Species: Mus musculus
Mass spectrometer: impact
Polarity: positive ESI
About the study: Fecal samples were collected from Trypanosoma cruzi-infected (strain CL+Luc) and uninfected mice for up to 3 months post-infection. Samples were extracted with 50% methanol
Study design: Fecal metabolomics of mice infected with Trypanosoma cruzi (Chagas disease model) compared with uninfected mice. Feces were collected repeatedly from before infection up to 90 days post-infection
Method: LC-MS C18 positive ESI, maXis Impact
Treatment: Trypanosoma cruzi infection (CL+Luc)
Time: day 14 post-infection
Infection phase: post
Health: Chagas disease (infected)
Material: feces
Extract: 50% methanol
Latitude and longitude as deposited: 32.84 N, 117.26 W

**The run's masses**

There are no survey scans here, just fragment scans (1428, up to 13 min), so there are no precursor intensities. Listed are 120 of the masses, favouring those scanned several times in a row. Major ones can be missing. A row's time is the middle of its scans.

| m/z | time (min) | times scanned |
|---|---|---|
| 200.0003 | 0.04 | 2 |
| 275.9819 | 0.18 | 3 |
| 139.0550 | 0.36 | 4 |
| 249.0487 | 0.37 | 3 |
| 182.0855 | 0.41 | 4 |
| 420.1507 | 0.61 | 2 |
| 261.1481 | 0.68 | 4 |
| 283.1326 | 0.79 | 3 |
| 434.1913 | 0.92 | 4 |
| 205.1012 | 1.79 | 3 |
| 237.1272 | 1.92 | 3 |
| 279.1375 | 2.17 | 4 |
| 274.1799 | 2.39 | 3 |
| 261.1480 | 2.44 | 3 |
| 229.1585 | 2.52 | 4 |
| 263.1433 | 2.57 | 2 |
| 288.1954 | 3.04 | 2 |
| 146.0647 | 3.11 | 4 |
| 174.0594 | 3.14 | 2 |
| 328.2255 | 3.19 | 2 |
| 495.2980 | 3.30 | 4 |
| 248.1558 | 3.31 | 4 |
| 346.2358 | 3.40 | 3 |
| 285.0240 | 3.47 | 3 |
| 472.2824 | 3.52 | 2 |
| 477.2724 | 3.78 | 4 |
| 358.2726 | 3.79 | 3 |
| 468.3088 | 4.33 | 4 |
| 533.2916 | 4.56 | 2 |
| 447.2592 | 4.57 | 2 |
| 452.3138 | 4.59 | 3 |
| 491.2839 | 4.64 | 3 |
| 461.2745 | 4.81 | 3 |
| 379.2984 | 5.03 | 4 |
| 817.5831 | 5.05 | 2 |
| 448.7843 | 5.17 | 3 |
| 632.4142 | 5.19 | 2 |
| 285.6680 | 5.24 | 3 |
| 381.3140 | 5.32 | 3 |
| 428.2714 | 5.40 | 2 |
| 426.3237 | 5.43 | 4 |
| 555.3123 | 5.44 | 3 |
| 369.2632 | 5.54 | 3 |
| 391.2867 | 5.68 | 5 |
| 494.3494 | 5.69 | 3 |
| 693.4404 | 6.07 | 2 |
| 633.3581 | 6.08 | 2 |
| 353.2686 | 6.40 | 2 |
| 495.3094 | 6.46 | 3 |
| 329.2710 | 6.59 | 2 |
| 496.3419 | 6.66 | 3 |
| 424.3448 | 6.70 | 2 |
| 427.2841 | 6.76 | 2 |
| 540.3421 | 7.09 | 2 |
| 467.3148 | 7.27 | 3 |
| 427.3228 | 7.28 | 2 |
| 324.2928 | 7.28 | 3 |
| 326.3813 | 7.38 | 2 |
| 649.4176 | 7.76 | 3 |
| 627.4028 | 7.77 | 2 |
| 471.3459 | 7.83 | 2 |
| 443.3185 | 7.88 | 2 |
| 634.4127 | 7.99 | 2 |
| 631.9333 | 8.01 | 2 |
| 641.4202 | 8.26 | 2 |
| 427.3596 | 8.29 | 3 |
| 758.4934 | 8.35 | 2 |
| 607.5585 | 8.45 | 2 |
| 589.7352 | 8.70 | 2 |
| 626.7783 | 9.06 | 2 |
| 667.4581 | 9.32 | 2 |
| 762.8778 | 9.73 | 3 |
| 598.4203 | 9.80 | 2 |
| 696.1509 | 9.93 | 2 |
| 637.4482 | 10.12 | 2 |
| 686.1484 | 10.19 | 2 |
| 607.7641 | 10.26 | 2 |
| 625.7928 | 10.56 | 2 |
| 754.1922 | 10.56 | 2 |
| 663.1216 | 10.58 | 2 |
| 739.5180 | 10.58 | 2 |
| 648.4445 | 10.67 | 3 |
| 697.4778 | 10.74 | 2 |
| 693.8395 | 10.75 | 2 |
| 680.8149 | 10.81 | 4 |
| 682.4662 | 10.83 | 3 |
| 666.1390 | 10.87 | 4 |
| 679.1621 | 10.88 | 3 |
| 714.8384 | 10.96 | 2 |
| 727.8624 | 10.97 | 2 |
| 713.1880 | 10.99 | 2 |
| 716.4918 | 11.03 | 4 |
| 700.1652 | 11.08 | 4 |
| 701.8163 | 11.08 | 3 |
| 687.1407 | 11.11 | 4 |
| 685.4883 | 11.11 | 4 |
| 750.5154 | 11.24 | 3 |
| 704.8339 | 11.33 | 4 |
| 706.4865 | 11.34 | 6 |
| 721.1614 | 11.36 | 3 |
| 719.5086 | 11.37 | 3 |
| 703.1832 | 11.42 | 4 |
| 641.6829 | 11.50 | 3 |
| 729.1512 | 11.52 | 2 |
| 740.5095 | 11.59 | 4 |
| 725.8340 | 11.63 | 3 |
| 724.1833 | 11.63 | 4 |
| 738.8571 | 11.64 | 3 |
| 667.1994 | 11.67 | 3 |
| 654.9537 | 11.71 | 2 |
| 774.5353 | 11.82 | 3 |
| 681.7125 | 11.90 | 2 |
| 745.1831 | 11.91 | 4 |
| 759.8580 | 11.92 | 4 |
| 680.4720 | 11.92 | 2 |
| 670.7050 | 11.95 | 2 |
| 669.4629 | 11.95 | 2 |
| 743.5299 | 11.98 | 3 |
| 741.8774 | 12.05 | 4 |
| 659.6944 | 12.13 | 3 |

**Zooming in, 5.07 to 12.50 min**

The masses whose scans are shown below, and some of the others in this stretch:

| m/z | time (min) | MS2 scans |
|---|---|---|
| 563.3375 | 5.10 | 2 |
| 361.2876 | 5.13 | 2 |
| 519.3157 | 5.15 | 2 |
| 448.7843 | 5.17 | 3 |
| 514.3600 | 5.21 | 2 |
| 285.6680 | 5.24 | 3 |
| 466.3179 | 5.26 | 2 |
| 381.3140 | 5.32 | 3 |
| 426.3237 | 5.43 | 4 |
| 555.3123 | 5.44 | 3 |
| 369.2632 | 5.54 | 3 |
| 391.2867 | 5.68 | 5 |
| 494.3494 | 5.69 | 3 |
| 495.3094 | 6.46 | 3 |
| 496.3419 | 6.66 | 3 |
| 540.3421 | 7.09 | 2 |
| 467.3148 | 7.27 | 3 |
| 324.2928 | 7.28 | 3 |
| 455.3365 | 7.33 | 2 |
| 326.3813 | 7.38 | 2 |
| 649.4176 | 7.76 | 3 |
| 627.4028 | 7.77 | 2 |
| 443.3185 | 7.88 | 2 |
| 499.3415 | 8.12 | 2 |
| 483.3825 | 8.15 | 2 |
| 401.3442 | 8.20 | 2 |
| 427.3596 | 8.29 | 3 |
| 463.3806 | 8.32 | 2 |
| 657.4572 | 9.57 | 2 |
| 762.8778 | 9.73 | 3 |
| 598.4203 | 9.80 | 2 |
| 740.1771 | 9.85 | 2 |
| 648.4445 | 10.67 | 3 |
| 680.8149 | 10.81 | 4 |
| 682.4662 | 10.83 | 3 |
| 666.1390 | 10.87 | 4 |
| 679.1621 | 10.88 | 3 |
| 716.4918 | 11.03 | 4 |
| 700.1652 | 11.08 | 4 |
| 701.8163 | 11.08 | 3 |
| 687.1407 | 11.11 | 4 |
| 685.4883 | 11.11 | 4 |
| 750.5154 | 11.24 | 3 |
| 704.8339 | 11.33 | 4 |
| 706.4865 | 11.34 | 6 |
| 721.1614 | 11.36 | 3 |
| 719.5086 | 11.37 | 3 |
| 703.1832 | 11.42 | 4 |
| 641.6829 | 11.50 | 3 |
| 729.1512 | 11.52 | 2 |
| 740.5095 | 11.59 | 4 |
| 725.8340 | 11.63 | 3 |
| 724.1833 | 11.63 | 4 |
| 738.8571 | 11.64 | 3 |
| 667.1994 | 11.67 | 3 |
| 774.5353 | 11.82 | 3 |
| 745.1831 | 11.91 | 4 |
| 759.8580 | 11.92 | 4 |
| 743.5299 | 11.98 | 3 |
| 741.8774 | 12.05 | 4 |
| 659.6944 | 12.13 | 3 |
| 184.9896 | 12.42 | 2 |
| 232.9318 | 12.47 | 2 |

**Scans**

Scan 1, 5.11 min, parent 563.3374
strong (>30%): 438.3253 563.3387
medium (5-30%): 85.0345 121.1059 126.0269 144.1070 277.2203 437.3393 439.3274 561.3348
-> C27H51N2O8S+; most likely C27H50N2O8S as [M+H]+. No structure assigned. Confidence 0.70.
Structure candidates for C27H50N2O8S [M+H]+, most likely first: C[N+](C)(C)CC(CC(=O)[O-])OC(=O)CCCCCCCC=CCCCCCCCC(=O)NCCS(=O)(=O)O (in silico): 18%; not listed: 82%
Annotated peaks: m/z 277.2203 C15H33O2S+; m/z 437.3393 C25H45N2O4+

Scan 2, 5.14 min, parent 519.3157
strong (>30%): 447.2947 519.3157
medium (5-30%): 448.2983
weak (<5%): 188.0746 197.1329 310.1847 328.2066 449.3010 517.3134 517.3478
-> Best ion formula, uncertain: C24H48NaO10+. Another ion of the same compound would help confirm this. Confidence 0.72.
Annotated peaks: m/z 447.2947 C21H44NaO8+ (C3H4O2 lost)

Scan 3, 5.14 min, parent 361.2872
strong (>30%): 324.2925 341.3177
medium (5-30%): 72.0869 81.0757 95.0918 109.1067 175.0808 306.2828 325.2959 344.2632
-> Best ion formula, uncertain: C22H37N2O2+. A better scan would help confirm this. Some main peaks are unassigned, so the spectrum may be mixed.

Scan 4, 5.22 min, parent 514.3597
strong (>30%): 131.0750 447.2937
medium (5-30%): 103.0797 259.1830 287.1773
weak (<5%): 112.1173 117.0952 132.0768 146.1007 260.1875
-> Best ion formula, uncertain: C24H52NO10+. A better scan would help confirm this.

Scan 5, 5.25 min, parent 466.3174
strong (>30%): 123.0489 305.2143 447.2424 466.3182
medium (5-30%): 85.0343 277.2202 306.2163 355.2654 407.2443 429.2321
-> Composition C26H44NO6+; not identified further.

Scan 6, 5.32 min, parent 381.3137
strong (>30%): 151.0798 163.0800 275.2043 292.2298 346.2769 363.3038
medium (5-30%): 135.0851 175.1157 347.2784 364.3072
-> Best ion formula, uncertain: C22H41N2O3+. A better scan would help confirm this. Some main peaks are unassigned, so the spectrum may be mixed.

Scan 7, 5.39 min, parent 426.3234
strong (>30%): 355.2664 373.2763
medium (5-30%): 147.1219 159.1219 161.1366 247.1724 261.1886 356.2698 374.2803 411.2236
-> [M+NH4]+ of C24H40O5; a weak lead is cholic acid, CC(CCC(=O)O)C1CCC2C3C(O)CC4CC(O)CCC4(C)C3CC(O)C12C or something close to it. A better scan would help confirm this. Confidence 0.65.
Structure candidates for C24H40O5 [M+NH4]+, most likely first: cholic acid, CC(CCC(=O)O)C1CCC2C3C(O)CC4CC(O)CCC4(C)C3CC(O)C12C: 9%; 1,3,12-Trihydroxycholan-24-oic acid, CC(CCC(=O)O)C1CCC2C3CCC4CC(O)CC(O)C4(C)C3CC(O)C12C: 5%; CC(CCC(=O)O)C1CC(O)C2C3CCC4CC(O)CCC4(C)C3C(O)CC12C: 3%; not listed: 83%
Annotated peaks: m/z 355.2664 C24H35O2+; m/z 373.2763 C24H37O3+ (2 H2O + NH3 lost)

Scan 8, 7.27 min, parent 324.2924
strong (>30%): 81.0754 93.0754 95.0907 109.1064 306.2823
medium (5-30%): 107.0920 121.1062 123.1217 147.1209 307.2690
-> Best ion formula, uncertain: C20H38NO2+. A better scan would help confirm this. Some main peaks are unassigned, so the spectrum may be mixed.

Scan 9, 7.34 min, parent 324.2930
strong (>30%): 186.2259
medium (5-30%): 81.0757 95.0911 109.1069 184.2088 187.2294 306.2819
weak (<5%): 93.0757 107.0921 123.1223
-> Composition C20H38NO2+; not identified further. Some main peaks are unassigned, so the spectrum may be mixed.

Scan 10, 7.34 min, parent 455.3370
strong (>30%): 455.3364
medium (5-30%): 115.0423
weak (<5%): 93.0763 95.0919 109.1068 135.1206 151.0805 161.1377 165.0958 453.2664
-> Best ion formula, uncertain: C24H48NaO6+. A better scan would help confirm this.

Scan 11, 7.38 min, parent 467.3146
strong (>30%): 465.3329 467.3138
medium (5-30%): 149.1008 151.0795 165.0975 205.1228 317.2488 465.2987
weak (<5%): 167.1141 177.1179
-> Best ion formula, uncertain: C28H44NaO4+. A better scan would help confirm this.

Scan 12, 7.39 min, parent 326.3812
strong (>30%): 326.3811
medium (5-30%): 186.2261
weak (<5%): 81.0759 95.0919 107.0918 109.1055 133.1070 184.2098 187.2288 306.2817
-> Best ion formula, uncertain: C22H48N+. A better scan would help confirm this.

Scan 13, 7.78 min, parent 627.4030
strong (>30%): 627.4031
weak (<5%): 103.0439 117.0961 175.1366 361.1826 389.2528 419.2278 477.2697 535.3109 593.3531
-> Unknown.

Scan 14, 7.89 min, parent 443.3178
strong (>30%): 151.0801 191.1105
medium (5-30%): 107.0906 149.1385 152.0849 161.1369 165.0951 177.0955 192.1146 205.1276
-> Best ion formula, uncertain: C28H43O4+. A better scan would help confirm this. Some main peaks are unassigned, so the spectrum may be mixed.

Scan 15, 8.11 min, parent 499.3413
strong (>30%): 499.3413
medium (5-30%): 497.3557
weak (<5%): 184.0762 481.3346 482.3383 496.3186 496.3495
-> Best ion formula, uncertain: C29H48NaO5+. A better scan would help confirm this.

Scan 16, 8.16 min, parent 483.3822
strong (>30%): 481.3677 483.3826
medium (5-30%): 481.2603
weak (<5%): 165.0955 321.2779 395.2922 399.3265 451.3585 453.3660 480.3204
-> Best ion formula, uncertain: C30H52NaO3+. A better scan would help confirm this.

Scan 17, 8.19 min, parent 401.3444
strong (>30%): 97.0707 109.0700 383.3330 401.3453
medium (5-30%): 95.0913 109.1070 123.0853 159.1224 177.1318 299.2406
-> C27H45O2+; most likely C27H44O2 as [M+H]+. No structure assigned. Some main peaks are unassigned, so the spectrum may be mixed.

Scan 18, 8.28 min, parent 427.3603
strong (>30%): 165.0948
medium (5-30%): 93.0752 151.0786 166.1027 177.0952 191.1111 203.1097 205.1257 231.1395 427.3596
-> Best ion formula, uncertain: C29H47O2+. A better scan would help confirm this. Some main peaks are unassigned, so the spectrum may be mixed.

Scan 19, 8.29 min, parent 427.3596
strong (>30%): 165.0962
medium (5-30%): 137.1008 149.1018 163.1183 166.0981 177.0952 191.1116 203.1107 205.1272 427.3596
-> Composition C29H47O2+; not identified further. A better scan would help confirm this. Some main peaks are unassigned, so the spectrum may be mixed.

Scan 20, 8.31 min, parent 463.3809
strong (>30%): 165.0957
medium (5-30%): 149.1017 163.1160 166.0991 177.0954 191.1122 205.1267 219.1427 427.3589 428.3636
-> Best ion formula, uncertain: C29H51O4+. Another ion of the same compound would help confirm this. Some main peaks are unassigned, so the spectrum may be mixed.

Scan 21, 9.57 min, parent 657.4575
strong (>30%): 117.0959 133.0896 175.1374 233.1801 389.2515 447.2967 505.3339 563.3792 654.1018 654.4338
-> Best ion formula, uncertain: C34H66NaO10+. The call may need more than this one scan. Some main peaks are unassigned, so the spectrum may be mixed.

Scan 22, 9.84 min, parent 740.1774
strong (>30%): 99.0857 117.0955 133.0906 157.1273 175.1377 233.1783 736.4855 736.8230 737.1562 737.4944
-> Unknown.

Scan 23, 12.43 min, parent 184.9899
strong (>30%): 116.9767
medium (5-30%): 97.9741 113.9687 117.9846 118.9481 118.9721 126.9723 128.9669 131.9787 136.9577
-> Likely inorganic or metal-containing ion. Confidence 0.80.

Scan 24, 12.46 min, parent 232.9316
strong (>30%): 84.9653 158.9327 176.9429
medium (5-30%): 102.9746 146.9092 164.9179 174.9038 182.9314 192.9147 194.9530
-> Likely inorganic or metal-containing ion. Confidence 0.80.

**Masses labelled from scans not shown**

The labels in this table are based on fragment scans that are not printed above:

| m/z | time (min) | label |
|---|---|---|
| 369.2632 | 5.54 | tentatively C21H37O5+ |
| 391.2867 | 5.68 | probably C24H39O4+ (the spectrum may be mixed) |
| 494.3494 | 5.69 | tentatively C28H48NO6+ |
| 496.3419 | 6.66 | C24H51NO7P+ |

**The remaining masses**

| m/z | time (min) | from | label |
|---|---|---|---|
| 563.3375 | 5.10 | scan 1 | probably C27H50N2O8S [M+H]+ |
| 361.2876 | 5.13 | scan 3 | tentatively C22H37N2O2+ (the spectrum may be mixed) |
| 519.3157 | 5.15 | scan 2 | tentatively C24H48NaO10+ |
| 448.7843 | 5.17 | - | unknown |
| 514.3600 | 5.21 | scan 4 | tentatively C24H52NO10+ |
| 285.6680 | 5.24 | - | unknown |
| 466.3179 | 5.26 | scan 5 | probably C26H44NO6+ |
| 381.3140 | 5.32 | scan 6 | tentatively C22H41N2O3+ (the spectrum may be mixed) |
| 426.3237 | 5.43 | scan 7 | tentatively cholic acid or an isomer, C24H40O5 [M+NH4]+ |
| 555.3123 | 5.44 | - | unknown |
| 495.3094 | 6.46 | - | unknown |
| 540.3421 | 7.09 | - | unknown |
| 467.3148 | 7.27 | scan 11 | tentatively C28H44NaO4+ |
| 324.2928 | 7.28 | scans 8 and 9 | tentatively C20H38NO2+ (the spectrum may be mixed) |
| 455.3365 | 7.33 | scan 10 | tentatively C24H48NaO6+ |
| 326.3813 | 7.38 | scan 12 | tentatively C22H48N+ |
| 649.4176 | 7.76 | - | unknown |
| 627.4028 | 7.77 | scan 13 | unknown |
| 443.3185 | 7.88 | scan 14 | tentatively C28H43O4+ (the spectrum may be mixed) |
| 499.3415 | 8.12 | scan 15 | tentatively C29H48NaO5+ |
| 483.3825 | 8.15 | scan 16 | tentatively C30H52NaO3+ |
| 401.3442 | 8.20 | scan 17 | probably C27H44O2 [M+H]+ (the spectrum may be mixed) |
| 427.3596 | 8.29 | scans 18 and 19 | tentatively C29H47O2+ (the spectrum may be mixed) |
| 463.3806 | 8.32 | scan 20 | tentatively C29H51O4+ (the spectrum may be mixed) |
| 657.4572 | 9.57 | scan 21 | tentatively C34H66NaO10+ (the spectrum may be mixed), in a PEG-type series, so probably a contaminant |
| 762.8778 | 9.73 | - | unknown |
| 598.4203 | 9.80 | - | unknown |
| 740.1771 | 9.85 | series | probably a PEG-type polymer or detergent, one of a series 44.026 Da apart in neutral mass |
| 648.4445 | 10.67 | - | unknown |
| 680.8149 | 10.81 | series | probably a PEG-type polymer or detergent, one of a series 44.026 Da apart in neutral mass |
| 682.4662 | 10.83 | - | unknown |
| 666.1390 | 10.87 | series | probably a PEG-type polymer or detergent, one of a series 44.026 Da apart in neutral mass |
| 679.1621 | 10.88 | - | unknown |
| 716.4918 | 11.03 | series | probably a PEG-type polymer or detergent, one of a series 44.026 Da apart in neutral mass |
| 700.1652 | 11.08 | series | probably a PEG-type polymer or detergent, one of a series 44.026 Da apart in neutral mass |
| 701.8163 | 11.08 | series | probably a PEG-type polymer or detergent, one of a series 44.026 Da apart in neutral mass |
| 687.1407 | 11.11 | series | probably a PEG-type polymer or detergent, one of a series 44.026 Da apart in neutral mass |
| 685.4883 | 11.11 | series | probably a PEG-type polymer or detergent, one of a series 44.026 Da apart in neutral mass |
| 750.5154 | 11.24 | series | probably a PEG-type polymer or detergent, one of a series 44.026 Da apart in neutral mass |
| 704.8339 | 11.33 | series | probably a PEG-type polymer or detergent, one of a series 44.026 Da apart in neutral mass |
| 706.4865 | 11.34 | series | probably a PEG-type polymer or detergent, one of a series 44.026 Da apart in neutral mass |
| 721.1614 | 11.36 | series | probably a PEG-type polymer or detergent, one of a series 44.026 Da apart in neutral mass |
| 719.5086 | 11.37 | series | probably a PEG-type polymer or detergent, one of a series 44.026 Da apart in neutral mass |
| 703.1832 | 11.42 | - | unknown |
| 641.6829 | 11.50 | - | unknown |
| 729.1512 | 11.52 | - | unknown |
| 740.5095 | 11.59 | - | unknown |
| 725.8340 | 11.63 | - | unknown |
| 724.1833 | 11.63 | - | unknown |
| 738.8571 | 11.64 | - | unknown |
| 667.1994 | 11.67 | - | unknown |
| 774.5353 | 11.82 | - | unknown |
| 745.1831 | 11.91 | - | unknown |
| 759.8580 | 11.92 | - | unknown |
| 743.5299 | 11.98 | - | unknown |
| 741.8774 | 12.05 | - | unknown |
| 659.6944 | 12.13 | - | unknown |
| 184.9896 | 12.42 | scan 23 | probably an inorganic or metal-containing ion |
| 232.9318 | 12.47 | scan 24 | probably an inorganic or metal-containing ion |